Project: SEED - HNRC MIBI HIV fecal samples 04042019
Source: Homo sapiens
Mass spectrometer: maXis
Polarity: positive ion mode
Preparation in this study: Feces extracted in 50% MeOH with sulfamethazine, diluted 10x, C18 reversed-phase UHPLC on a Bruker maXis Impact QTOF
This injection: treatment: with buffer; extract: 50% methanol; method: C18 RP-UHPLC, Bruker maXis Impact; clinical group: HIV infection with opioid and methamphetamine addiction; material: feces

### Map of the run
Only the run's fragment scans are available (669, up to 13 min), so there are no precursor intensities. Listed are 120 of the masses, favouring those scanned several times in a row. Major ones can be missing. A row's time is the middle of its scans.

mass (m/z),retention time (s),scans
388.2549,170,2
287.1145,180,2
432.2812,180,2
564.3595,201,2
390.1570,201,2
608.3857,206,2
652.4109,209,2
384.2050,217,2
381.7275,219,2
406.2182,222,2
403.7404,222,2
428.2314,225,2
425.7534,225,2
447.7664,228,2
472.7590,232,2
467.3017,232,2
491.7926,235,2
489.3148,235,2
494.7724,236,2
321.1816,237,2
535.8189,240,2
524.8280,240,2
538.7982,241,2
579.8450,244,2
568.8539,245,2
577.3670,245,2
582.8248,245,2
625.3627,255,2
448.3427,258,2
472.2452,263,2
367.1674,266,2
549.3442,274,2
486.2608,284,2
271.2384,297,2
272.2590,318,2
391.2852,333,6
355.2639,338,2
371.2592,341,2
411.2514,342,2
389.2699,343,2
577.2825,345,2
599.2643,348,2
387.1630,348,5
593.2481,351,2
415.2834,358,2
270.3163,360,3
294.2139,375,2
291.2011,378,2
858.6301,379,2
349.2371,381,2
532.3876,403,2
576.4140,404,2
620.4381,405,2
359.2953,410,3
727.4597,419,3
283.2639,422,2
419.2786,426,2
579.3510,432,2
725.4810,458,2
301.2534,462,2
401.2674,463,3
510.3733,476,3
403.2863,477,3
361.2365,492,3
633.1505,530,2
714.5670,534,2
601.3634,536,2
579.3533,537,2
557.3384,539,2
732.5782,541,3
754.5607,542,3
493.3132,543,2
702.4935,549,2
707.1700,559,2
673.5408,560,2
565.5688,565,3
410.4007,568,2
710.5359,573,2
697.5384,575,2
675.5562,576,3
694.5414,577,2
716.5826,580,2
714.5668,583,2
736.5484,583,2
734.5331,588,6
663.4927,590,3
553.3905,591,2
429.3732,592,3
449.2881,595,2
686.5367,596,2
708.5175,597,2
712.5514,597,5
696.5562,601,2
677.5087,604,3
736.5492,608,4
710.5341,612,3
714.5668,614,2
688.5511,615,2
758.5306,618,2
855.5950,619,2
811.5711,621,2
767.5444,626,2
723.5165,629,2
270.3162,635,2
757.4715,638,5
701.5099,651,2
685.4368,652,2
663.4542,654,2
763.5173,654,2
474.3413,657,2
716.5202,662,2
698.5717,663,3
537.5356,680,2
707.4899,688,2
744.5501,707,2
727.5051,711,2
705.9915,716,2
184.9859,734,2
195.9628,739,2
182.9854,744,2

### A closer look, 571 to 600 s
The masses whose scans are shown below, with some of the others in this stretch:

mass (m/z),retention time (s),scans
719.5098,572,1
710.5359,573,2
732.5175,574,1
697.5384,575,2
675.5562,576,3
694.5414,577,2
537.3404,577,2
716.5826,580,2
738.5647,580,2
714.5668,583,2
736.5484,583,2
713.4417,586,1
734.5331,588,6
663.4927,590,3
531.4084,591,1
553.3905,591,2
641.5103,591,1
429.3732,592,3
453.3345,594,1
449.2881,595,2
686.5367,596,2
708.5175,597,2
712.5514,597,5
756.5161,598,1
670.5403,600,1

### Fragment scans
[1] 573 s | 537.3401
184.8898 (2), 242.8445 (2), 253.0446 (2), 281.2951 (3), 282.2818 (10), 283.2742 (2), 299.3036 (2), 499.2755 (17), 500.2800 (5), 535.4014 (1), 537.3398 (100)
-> Ion formula probably C28H50NaO8+. This ion alone may not settle the call.

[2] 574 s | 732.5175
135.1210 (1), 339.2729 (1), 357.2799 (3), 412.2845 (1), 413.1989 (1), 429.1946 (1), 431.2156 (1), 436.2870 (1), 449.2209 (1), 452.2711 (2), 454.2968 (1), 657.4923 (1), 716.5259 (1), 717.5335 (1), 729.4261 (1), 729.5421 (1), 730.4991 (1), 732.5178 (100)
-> Ion formula probably C44H71NNaO6+. A better scan would help confirm this.

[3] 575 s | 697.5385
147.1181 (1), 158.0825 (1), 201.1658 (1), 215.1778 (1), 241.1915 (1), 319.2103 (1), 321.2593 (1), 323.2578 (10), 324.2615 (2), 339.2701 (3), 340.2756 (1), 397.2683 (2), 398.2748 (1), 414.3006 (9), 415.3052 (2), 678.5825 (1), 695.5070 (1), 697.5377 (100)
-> Ion formula probably C42H74NaO6+.
Peak formulas, by exact mass: 697.5377 precursor; 339.2701 C24H35O+; 321.2593 C24H33+; 147.1181 C11H15+
Possible structures for C42H74O6 [M+Na]+ (probability): CCCCCCC(O)CCCCCCCCCCC(=O)OC1CCC2(C)C(CCC3C2CC(O)C2(C)C(C(C)CCC(=O)O)CCC32)C1 (in silico) 11%; not listed 89%

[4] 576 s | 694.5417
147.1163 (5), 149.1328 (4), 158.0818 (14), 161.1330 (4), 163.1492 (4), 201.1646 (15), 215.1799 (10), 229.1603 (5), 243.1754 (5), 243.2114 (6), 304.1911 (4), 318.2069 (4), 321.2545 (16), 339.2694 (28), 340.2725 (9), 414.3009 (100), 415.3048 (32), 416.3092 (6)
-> [M+H-H2O]+ of C44H73NO6; a weak lead is CCCCCC=CCC=CCCCCCCCC(=O)OC1CCC2(C)C(CCC3C2CC(O)C2(C)C(C(C)CCC(=O)NCC(=O)O)CCC32)C1 or something close to it.
Peak formulas, by exact mass: 414.3009 C26H40NO3+; 339.2694 C24H35O+; 304.1911 C18H26NO3+; 243.2114 C18H27+; 243.1754 C17H23O+; 229.1603 C16H21O+; 215.1799 C16H23+; 201.1646 C15H21+; 163.1492 C12H19+; 161.1330 C12H17+; 158.0818 C7H12NO3+; 149.1328 C11H17+; 147.1163 C11H15+

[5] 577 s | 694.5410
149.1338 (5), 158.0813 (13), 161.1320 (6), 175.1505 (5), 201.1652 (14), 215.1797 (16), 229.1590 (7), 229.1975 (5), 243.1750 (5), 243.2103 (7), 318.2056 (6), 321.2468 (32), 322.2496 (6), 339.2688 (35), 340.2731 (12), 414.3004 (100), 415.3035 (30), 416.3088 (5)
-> [M+H-H2O]+ of C44H73NO6; a weak lead is CCCCCC=CCC=CCCCCCCCC(=O)OC1CCC2(C)C(CCC3C2CC(O)C2(C)C(C(C)CCC(=O)NCC(=O)O)CCC32)C1 or something close to it.
Peak formulas, by exact mass: 414.3004 C26H40NO3+; 339.2688 C24H35O+; 321.2468 C23H31N+•; 318.2056 C19H28NO3+; 243.2103 C18H27+; 243.1750 C17H23O+; 229.1590 C16H21O+; 215.1797 C16H23+; 201.1652 C15H21+; 161.1320 C12H17+; 158.0813 C7H12NO3+; 149.1338 C11H17+

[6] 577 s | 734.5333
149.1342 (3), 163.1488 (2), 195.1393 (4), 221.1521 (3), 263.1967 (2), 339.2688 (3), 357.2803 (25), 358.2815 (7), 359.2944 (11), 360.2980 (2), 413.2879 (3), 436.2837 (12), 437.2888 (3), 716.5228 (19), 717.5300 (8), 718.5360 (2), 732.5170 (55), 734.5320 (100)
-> Ion formula probably C44H73NNaO6+. Likely class: Steroids and steroid derivatives. A better scan would help confirm this.
Peak formulas, by exact mass: 734.5320 precursor; 717.5300 C44H72NNaO5+•; 716.5228 C44H71NNaO5+ (H2O lost); 413.2879 C21H42NaO6+; 357.2803 C24H37O2+; 339.2688 C24H35O+; 221.1521 C12H22NaO2+; 195.1393 C12H19O2+

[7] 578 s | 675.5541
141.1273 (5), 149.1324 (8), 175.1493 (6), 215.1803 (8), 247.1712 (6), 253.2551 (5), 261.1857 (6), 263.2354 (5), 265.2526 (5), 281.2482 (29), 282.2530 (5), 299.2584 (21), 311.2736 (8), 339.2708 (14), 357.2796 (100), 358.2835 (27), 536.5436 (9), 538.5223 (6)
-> Likely formula C42H74O6 ([M+H]+, ion C42H75O6+). Likely class: Steroids and steroid derivatives. A better scan would help confirm this.
Peak formulas, by exact mass: 357.2796 C24H37O2+; 339.2708 C24H35O+; 311.2736 C23H35+; 299.2584 C18H35O3+; 281.2482 C18H33O2+; 265.2526 C18H33O+; 261.1857 C17H25O2+; 247.1712 C16H23O2+; 215.1803 C16H23+; 175.1493 C13H19+; 149.1324 C11H17+; 141.1273 C9H17O+
Possible structures for C42H74O6 [M+H]+ (probability): CCCCCCC(O)CCCCCCCCCCC(=O)OC1CCC2(C)C(CCC3C2CC(O)C2(C)C(C(C)CCC(=O)O)CCC32)C1 (in silico) 7%; CCCCCCC(O)CCCCCCCCCCC(=O)OC1CCC2(C)C(C1)CC(O)C1C2CCC2(C)C(C(C)CCC(=O)O)CCC12 (in silico) 5%; not listed 88%

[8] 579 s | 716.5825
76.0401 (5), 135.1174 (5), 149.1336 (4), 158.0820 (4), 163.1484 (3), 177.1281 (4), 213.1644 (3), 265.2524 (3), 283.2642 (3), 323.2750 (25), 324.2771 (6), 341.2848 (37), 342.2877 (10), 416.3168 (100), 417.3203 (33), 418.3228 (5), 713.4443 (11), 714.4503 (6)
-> Likely formula C44H77NO6 ([M+H]+, ion C44H78NO6+). Likely class: Steroids and steroid derivatives.
Peak formulas, by exact mass: 416.3168 C26H42NO3+; 341.2848 C24H37O+; 323.2750 C24H35+; 135.1174 C10H15+; 76.0401 C2H6NO2+
Possible structures for C44H77NO6 [M+H]+ (probability): CCCCCCC(O)CCCCCCCCCCC(=O)OC1CCC2(C)C(CCC3C2CCC2(C)C(C(C)CCC(=O)NCC(=O)O)CCC32)C1 (in silico) 17%; not listed 83%

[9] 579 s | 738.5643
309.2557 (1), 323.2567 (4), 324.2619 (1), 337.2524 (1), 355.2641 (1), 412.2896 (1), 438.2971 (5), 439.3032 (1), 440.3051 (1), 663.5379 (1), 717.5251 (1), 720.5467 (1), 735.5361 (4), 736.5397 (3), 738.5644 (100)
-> Elutes with scan 8, and together they fit one molecule, C44H77NO6, as [M+H]+ there and [M+Na]+ here. The ion is then C44H77NNaO6+.
Peak formulas, by exact mass: 738.5644 precursor; 663.5379 C44H71O4+; 438.2971 C26H41NNaO3+; 355.2641 C24H35O2+; 323.2567 C18H36NaO3+

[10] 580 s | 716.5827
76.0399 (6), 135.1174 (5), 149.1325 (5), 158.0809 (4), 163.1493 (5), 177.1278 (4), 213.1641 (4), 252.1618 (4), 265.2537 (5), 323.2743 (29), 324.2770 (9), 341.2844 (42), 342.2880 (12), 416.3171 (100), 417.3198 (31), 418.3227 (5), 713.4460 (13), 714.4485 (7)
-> Ion formula probably C44H78NO6+.
Peak formulas, by exact mass: 416.3171 C26H42NO3+; 341.2844 C24H37O+; 323.2743 C24H35+; 265.2537 C18H33O+; 163.1493 C12H19+; 158.0809 C7H12NO3+; 149.1325 C11H17+; 135.1174 C10H15+; 76.0399 C2H6NO2+
Possible structures for C44H77NO6 [M+H]+ (probability): CCCCCCC(O)CCCCCCCCCCC(=O)OC1CCC2(C)C(CCC3C2CCC2(C)C(C(C)CCC(=O)NCC(=O)O)CCC32)C1 (in silico) 18%; not listed 82%

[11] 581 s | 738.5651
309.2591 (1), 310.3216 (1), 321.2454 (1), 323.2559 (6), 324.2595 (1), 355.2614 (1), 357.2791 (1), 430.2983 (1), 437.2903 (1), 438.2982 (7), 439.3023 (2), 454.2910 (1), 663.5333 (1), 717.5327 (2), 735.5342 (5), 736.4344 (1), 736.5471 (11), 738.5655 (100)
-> Elutes with scan 8, and the two masses fit one molecule, C44H77NO6, as [M+H]+ there and [M+Na]+ here. That would make the ion C44H77NNaO6+.

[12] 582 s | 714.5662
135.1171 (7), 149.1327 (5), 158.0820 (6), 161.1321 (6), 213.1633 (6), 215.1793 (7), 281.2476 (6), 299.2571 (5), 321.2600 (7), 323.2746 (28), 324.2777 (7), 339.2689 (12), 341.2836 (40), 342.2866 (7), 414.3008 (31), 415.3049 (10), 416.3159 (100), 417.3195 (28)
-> Ion formula probably C44H76NO6+.
Peak formulas, by exact mass: 416.3159 C26H42NO3+; 414.3008 C26H40NO3+; 341.2836 C24H37O+; 339.2689 C24H35O+; 323.2746 C24H35+; 321.2600 C24H33+; 281.2476 C18H33O2+; 215.1793 C16H23+; 213.1633 C16H21+; 161.1321 C12H17+; 158.0820 C7H12NO3+; 149.1327 C11H17+; 135.1171 C10H15+
Possible structures for C44H75NO6 [M+H]+ (probability): CCCCCCC(O)CC=CCCCCCCCC(=O)OC1CCC2(C)C(CCC3C2CCC2(C)C(C(C)CCC(=O)NCC(=O)O)CCC32)C1 (in silico) 8%; CCCCCCC(O)CC=CCCCCCCCC(=O)OC1CC2C(CCC3CCCCC32C)C2CCC(C(C)CCC(=O)NCC(=O)O)C12C (in silico) 3%; not listed 89%

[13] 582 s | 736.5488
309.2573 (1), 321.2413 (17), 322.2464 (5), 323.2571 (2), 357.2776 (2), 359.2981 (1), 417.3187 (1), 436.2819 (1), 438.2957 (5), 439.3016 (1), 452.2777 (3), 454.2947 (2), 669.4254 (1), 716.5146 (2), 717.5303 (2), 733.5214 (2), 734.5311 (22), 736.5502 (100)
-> Ion formula probably C44H75NNaO6+. A better scan would help confirm this.

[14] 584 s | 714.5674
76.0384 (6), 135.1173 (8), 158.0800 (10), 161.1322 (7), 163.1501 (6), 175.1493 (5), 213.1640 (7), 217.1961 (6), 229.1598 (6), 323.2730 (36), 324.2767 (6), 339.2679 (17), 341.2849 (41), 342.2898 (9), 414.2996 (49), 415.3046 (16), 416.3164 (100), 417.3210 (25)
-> Ion formula probably C44H76NO6+.
Peak formulas, by exact mass: 416.3164 C26H42NO3+; 414.2996 C26H40NO3+; 341.2849 C24H37O+; 339.2679 C24H35O+; 323.2730 C24H35+; 229.1598 C16H21O+; 217.1961 C16H25+; 213.1640 C16H21+; 175.1493 C13H19+; 161.1322 C12H17+; 135.1173 C10H15+
Possible structures for C44H75NO6 [M+H]+ (probability): CCCCCCC(O)CC=CCCCCCCCC(=O)OC1CCC2(C)C(CCC3C2CCC2(C)C(C(C)CCC(=O)NCC(=O)O)CCC32)C1 (in silico) 8%; CCCCCCC(O)CC=CCCCCCCCC(=O)OC1CC2C(CCC3CCCCC32C)C2CCC(C(C)CCC(=O)NCC(=O)O)C12C (in silico) 3%; not listed 89%

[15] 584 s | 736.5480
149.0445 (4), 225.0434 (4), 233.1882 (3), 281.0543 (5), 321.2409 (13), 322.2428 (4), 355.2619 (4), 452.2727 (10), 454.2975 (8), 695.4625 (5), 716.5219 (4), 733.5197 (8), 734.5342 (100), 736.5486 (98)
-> Ion formula probably C44H75NNaO6+. A better scan would help confirm this.

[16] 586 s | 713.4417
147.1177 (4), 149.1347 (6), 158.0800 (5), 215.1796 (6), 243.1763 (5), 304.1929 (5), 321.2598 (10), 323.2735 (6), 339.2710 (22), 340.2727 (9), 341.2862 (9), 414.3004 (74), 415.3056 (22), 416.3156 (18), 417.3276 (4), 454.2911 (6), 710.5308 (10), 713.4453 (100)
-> Fragments with one fitting formula: 147.1177 C11H15+. No formula scored well. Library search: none.

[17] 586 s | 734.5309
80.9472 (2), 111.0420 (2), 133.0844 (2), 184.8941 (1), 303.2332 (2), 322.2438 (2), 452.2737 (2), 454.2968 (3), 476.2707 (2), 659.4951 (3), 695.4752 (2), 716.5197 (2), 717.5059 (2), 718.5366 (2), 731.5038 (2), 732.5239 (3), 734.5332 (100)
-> Ion formula probably C44H73NNaO6+. A better scan would help confirm this.

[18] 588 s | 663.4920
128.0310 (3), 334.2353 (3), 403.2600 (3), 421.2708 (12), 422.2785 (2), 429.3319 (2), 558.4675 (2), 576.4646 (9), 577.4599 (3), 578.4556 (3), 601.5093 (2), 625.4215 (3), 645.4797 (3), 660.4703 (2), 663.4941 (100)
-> Composition C36H68N2NaO7+; not identified further. A better scan would help confirm this.

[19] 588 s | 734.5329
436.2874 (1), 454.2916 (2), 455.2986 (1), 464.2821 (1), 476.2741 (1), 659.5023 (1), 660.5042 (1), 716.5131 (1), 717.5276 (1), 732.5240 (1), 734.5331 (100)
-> Ion formula probably C41H72N3O8+. A better scan would help confirm this.

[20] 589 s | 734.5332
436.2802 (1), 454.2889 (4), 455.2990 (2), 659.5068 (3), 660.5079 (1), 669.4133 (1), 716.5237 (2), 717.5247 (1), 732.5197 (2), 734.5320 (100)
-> Likely formula C44H73NO6 ([M+Na]+, ion C44H73NNaO6+).

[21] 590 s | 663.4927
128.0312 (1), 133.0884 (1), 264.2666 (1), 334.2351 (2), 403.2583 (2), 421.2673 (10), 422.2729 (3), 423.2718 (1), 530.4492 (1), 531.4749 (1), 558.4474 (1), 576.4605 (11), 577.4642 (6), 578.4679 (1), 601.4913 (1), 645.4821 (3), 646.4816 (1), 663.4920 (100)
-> [M+Na]+ of C36H68N2O7; a weak lead is Topostin D (D640), CCCCCCCCCCCCCC(CC(=O)NCC(=O)NC(CO)C(=O)O)OC(=O)CCCCCCCCCCCC(C)C or something close to it. Likely class: Carboxylic acids and derivatives.
Peak formulas, by exact mass: 663.4920 precursor; 645.4821 C36H66N2NaO6+ (H2O lost); 601.4913 C35H66N2NaO4+ (CH2O3 lost); 576.4605 C33H63NNaO5+ (C3H5NO2 lost); 421.2673 C21H38N2NaO5+; 403.2583 C21H36N2NaO4+; 334.2351 C18H33NNaO3+; 264.2666 C16H35NNa+; 128.0312 C3H7NNaO3+

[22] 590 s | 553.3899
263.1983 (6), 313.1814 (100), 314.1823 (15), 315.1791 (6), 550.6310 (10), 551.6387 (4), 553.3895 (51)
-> Likely formula C30H58O5S ([M+Na]+, ion C30H58NaO5S+).
Peak formulas, by exact mass: 553.3895 precursor; 313.1814 C15H30NaO3S+; 263.1983 C15H28NaO2+
Possible structures for C30H58O5S [M+Na]+ (probability): Didodecyl 3,3'-sulphinylbispropionate, CCCCCCCCCCCCOC(=O)CC[S+]([O-])CCC(=O)OCCCCCCCCCCCC 37%; not listed 63%

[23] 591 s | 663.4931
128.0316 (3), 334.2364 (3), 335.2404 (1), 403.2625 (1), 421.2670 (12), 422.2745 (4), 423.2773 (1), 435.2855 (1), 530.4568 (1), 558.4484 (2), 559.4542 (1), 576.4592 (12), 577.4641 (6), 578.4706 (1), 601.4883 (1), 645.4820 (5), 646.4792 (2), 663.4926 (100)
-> [M+Na]+ of C36H68N2O7; a weak lead is Topostin D (D640), CCCCCCCCCCCCCC(CC(=O)NCC(=O)NC(CO)C(=O)O)OC(=O)CCCCCCCCCCCC(C)C or something close to it. Likely class: Carboxylic acids and derivatives.
Peak formulas, by exact mass: 663.4926 precursor; 645.4820 C36H66N2NaO6+ (H2O lost); 576.4592 C33H63NNaO5+ (C3H5NO2 lost); 558.4484 C33H61NNaO4+ (C3H7NO3 lost); 435.2855 C22H40N2NaO5+; 421.2670 C21H38N2NaO5+; 334.2364 C18H33NNaO3+; 128.0316 C3H7NNaO3+

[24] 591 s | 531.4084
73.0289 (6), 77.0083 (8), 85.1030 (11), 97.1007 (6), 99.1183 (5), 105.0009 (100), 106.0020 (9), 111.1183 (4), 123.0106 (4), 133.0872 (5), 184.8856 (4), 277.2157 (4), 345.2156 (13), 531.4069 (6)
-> Comes out with scan 22, and together they fit one molecule, C30H58O5S, as [M+Na]+ there and [M+H]+ here. The ion is then C30H59O5S+.
Peak formulas, by exact mass: 531.4069 precursor; 277.2157 C18H29O2+; 123.0106 C3H7O3S+; 105.0009 C3H5O2S+; 97.1007 C7H13+; 73.0289 C3H5O2+
Possible structures for C30H58O5S [M+H]+ (probability): Didodecyl 3,3'-sulphinylbispropionate, CCCCCCCCCCCCOC(=O)CC[S+]([O-])CCC(=O)OCCCCCCCCCCCC 12%; CCCCCCCCCCCCOC(=O)CCSCC(O)C(=O)OCCCCCCCCCCCC 10%; CCCCCCCCCCCCOC(=O)CCSCCC(=O)OCCCCCCCCCCCCO (in silico) 5%; CCCCCCCCCCCCOC(=O)CCSCCC(OCCCCCCCCCCCC)=[O+][O-] 3%; CCCCCCCCCCCCOC(=O)CCSCCC(=O)OCCCCCCC(O)CCCCC 3%; not listed 67%

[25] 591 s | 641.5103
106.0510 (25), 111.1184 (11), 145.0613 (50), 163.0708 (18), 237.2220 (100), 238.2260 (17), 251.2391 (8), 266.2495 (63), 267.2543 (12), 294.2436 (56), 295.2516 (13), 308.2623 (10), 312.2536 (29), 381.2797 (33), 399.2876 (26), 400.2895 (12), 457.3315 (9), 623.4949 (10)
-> Appears at about the same time as scan 21, and together they fit one molecule, C36H68N2O7, as [M+Na]+ there and [M+H]+ here. That would make the ion C36H69N2O7+.
Peak formulas, by exact mass: 399.2876 C21H39N2O5+; 312.2536 C18H34NO3+; 294.2436 C18H32NO2+; 266.2495 C17H32NO+; 237.2220 C16H29O+; 163.0708 C5H11N2O4+; 145.0613 C5H9N2O3+; 106.0510 C3H8NO3+
Possible structures for C36H68N2O7 [M+H]+ (probability): Topostin D (D640), CCCCCCCCCCCCCC(CC(=O)NCC(=O)NC(CO)C(=O)O)OC(=O)CCCCCCCCCCCC(C)C 19%; CC(C)CCCCCCCCCCCC(=O)OC(CCCCCCCCCCC(C)C)CC(=O)NCC(=O)NC(CO)C(=O)O 18%; NAGlySer 15:0/16:0, CCCCCCCCCCCCCCC(=O)OC(CCCCCCCC)CCCCCCC(=O)NCC(=O)NC(CO)C(=O)O 11%; not listed 52%

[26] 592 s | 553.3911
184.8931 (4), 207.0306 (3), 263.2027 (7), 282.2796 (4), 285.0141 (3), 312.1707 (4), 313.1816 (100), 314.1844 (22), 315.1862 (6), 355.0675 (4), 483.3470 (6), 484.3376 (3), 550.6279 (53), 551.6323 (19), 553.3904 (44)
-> Ion formula probably C30H58NaO5S+.
Peak formulas, by exact mass: 553.3904 precursor; 483.3470 C26H52NaO4S+ (C4H6O lost); 313.1816 C15H30NaO3S+
Possible structures for C30H58O5S [M+Na]+ (probability): Didodecyl 3,3'-sulphinylbispropionate, CCCCCCCCCCCCOC(=O)CC[S+]([O-])CCC(=O)OCCCCCCCCCCCC 42%; not listed 58%

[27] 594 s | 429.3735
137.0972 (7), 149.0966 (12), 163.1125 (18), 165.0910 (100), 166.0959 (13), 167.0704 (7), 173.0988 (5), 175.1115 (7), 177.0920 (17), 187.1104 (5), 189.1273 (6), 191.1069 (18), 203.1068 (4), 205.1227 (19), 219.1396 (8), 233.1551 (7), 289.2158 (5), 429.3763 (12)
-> Likely formula C29H48O2 ([M+H]+, ion C29H49O2+). Likely class: Prenol lipids.
Peak formulas, by exact mass: 429.3763 precursor; 289.2158 C19H29O2+ (C10H20 lost); 233.1551 C15H21O2+ (C14H28 lost); 219.1396 C14H19O2+; 205.1227 C13H17O2+; 203.1068 C13H15O2+; 191.1069 C12H15O2+; 189.1273 C13H17O+; 177.0920 C11H13O2+; 175.1115 C12H15O+; 165.0910 C10H13O2+; 163.1125 C11H15O+; 149.0966 C10H13O+; 137.0972 C9H13O+

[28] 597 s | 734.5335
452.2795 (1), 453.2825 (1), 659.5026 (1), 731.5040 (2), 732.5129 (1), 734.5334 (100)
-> Ion formula probably C44H73NNaO6+. A better scan would help confirm this.

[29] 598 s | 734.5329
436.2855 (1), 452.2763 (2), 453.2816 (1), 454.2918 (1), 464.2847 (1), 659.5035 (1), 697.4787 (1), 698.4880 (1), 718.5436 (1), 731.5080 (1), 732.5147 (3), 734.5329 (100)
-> Ion formula probably C44H73NNaO6+. A better scan would help confirm this.

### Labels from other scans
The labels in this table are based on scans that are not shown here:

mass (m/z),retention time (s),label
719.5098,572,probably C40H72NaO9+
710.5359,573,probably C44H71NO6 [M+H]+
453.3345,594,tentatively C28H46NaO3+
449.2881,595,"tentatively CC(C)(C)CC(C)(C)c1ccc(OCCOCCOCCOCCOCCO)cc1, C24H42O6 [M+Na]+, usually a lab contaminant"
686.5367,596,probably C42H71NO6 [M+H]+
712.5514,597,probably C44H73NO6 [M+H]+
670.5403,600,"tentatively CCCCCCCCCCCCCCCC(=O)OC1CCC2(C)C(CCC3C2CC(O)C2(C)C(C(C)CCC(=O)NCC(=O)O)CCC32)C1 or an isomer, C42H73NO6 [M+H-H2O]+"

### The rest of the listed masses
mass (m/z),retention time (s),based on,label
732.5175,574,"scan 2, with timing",probably [M+Na]+ of the molecule that gives 710.5359 (C44H71NO6)
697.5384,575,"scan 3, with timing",probably [M+Na]+ of the molecule that gives 675.5562 (C42H74O6)
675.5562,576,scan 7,probably C42H74O6 [M+H]+
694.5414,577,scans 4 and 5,"tentatively CCCCCC=CCC=CCCCCCCCC(=O)OC1CCC2(C)C(CCC3C2CC(O)C2(C)C(C(C)CCC(=O)NCC(=O)O)CCC32)C1 or an isomer, C44H73NO6 [M+H-H2O]+"
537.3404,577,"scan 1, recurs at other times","tentatively C28H50NaO8+ (perhaps background, or a peak's tail)"
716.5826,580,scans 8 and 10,probably C44H77NO6 [M+H]+
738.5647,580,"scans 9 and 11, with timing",probably [M+Na]+ of the molecule that gives 716.5826 (C44H77NO6)
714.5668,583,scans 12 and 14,tentatively C44H76NO6+
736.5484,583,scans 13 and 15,tentatively C44H75NNaO6+
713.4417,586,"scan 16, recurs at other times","unassigned (perhaps background, or a peak's tail)"
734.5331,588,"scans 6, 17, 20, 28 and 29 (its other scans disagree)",probably C44H73NO6 [M+Na]+
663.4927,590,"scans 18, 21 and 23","tentatively Topostin D (D640) or an isomer, C36H68N2O7 [M+Na]+"
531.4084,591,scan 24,probably C30H58O5S [M+H]+
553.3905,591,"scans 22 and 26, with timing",probably [M+Na]+ of the molecule that gives 531.4084 (C30H58O5S)
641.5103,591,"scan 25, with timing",probably [M+H]+ of the molecule that gives 663.4927 (tentatively Topostin D (D640) or an isomer)
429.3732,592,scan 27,probably C29H48O2 [M+H]+
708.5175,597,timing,probably [M+Na]+ of the molecule that gives 686.5367 (C42H71NO6)
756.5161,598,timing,probably [M+2Na-H]+ of the molecule that gives 712.5514 (C44H73NO6)

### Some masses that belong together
- At 573 s, 2 masses probably come from one molecule, C44H71NO6: 710.5359 [M+H]+ and 732.5175 [M+Na]+.
- At 576 s, 2 masses probably come from one molecule, C42H74O6: 675.5562 [M+H]+ and 697.5384 [M+Na]+.
- At 580 s, 2 masses probably come from one molecule, C44H77NO6: 716.5826 [M+H]+ and 738.5647 [M+Na]+.
- At 590 s, 2 masses probably come from one molecule, tentatively Topostin D (D640) or an isomer (C36H68N2O7): 663.4927 [M+Na]+ and 641.5103 [M+H]+.
- At 591 s, 2 masses probably come from one molecule, C30H58O5S: 531.4084 [M+H]+ and 553.3905 [M+Na]+.
- At 596 s, 2 masses probably come from one molecule, C42H71NO6: 686.5367 [M+H]+ and 708.5175 [M+Na]+.
- At 597 s, 2 masses probably come from one molecule, C44H73NO6: 712.5514 [M+H]+ and 756.5161 [M+2Na-H]+.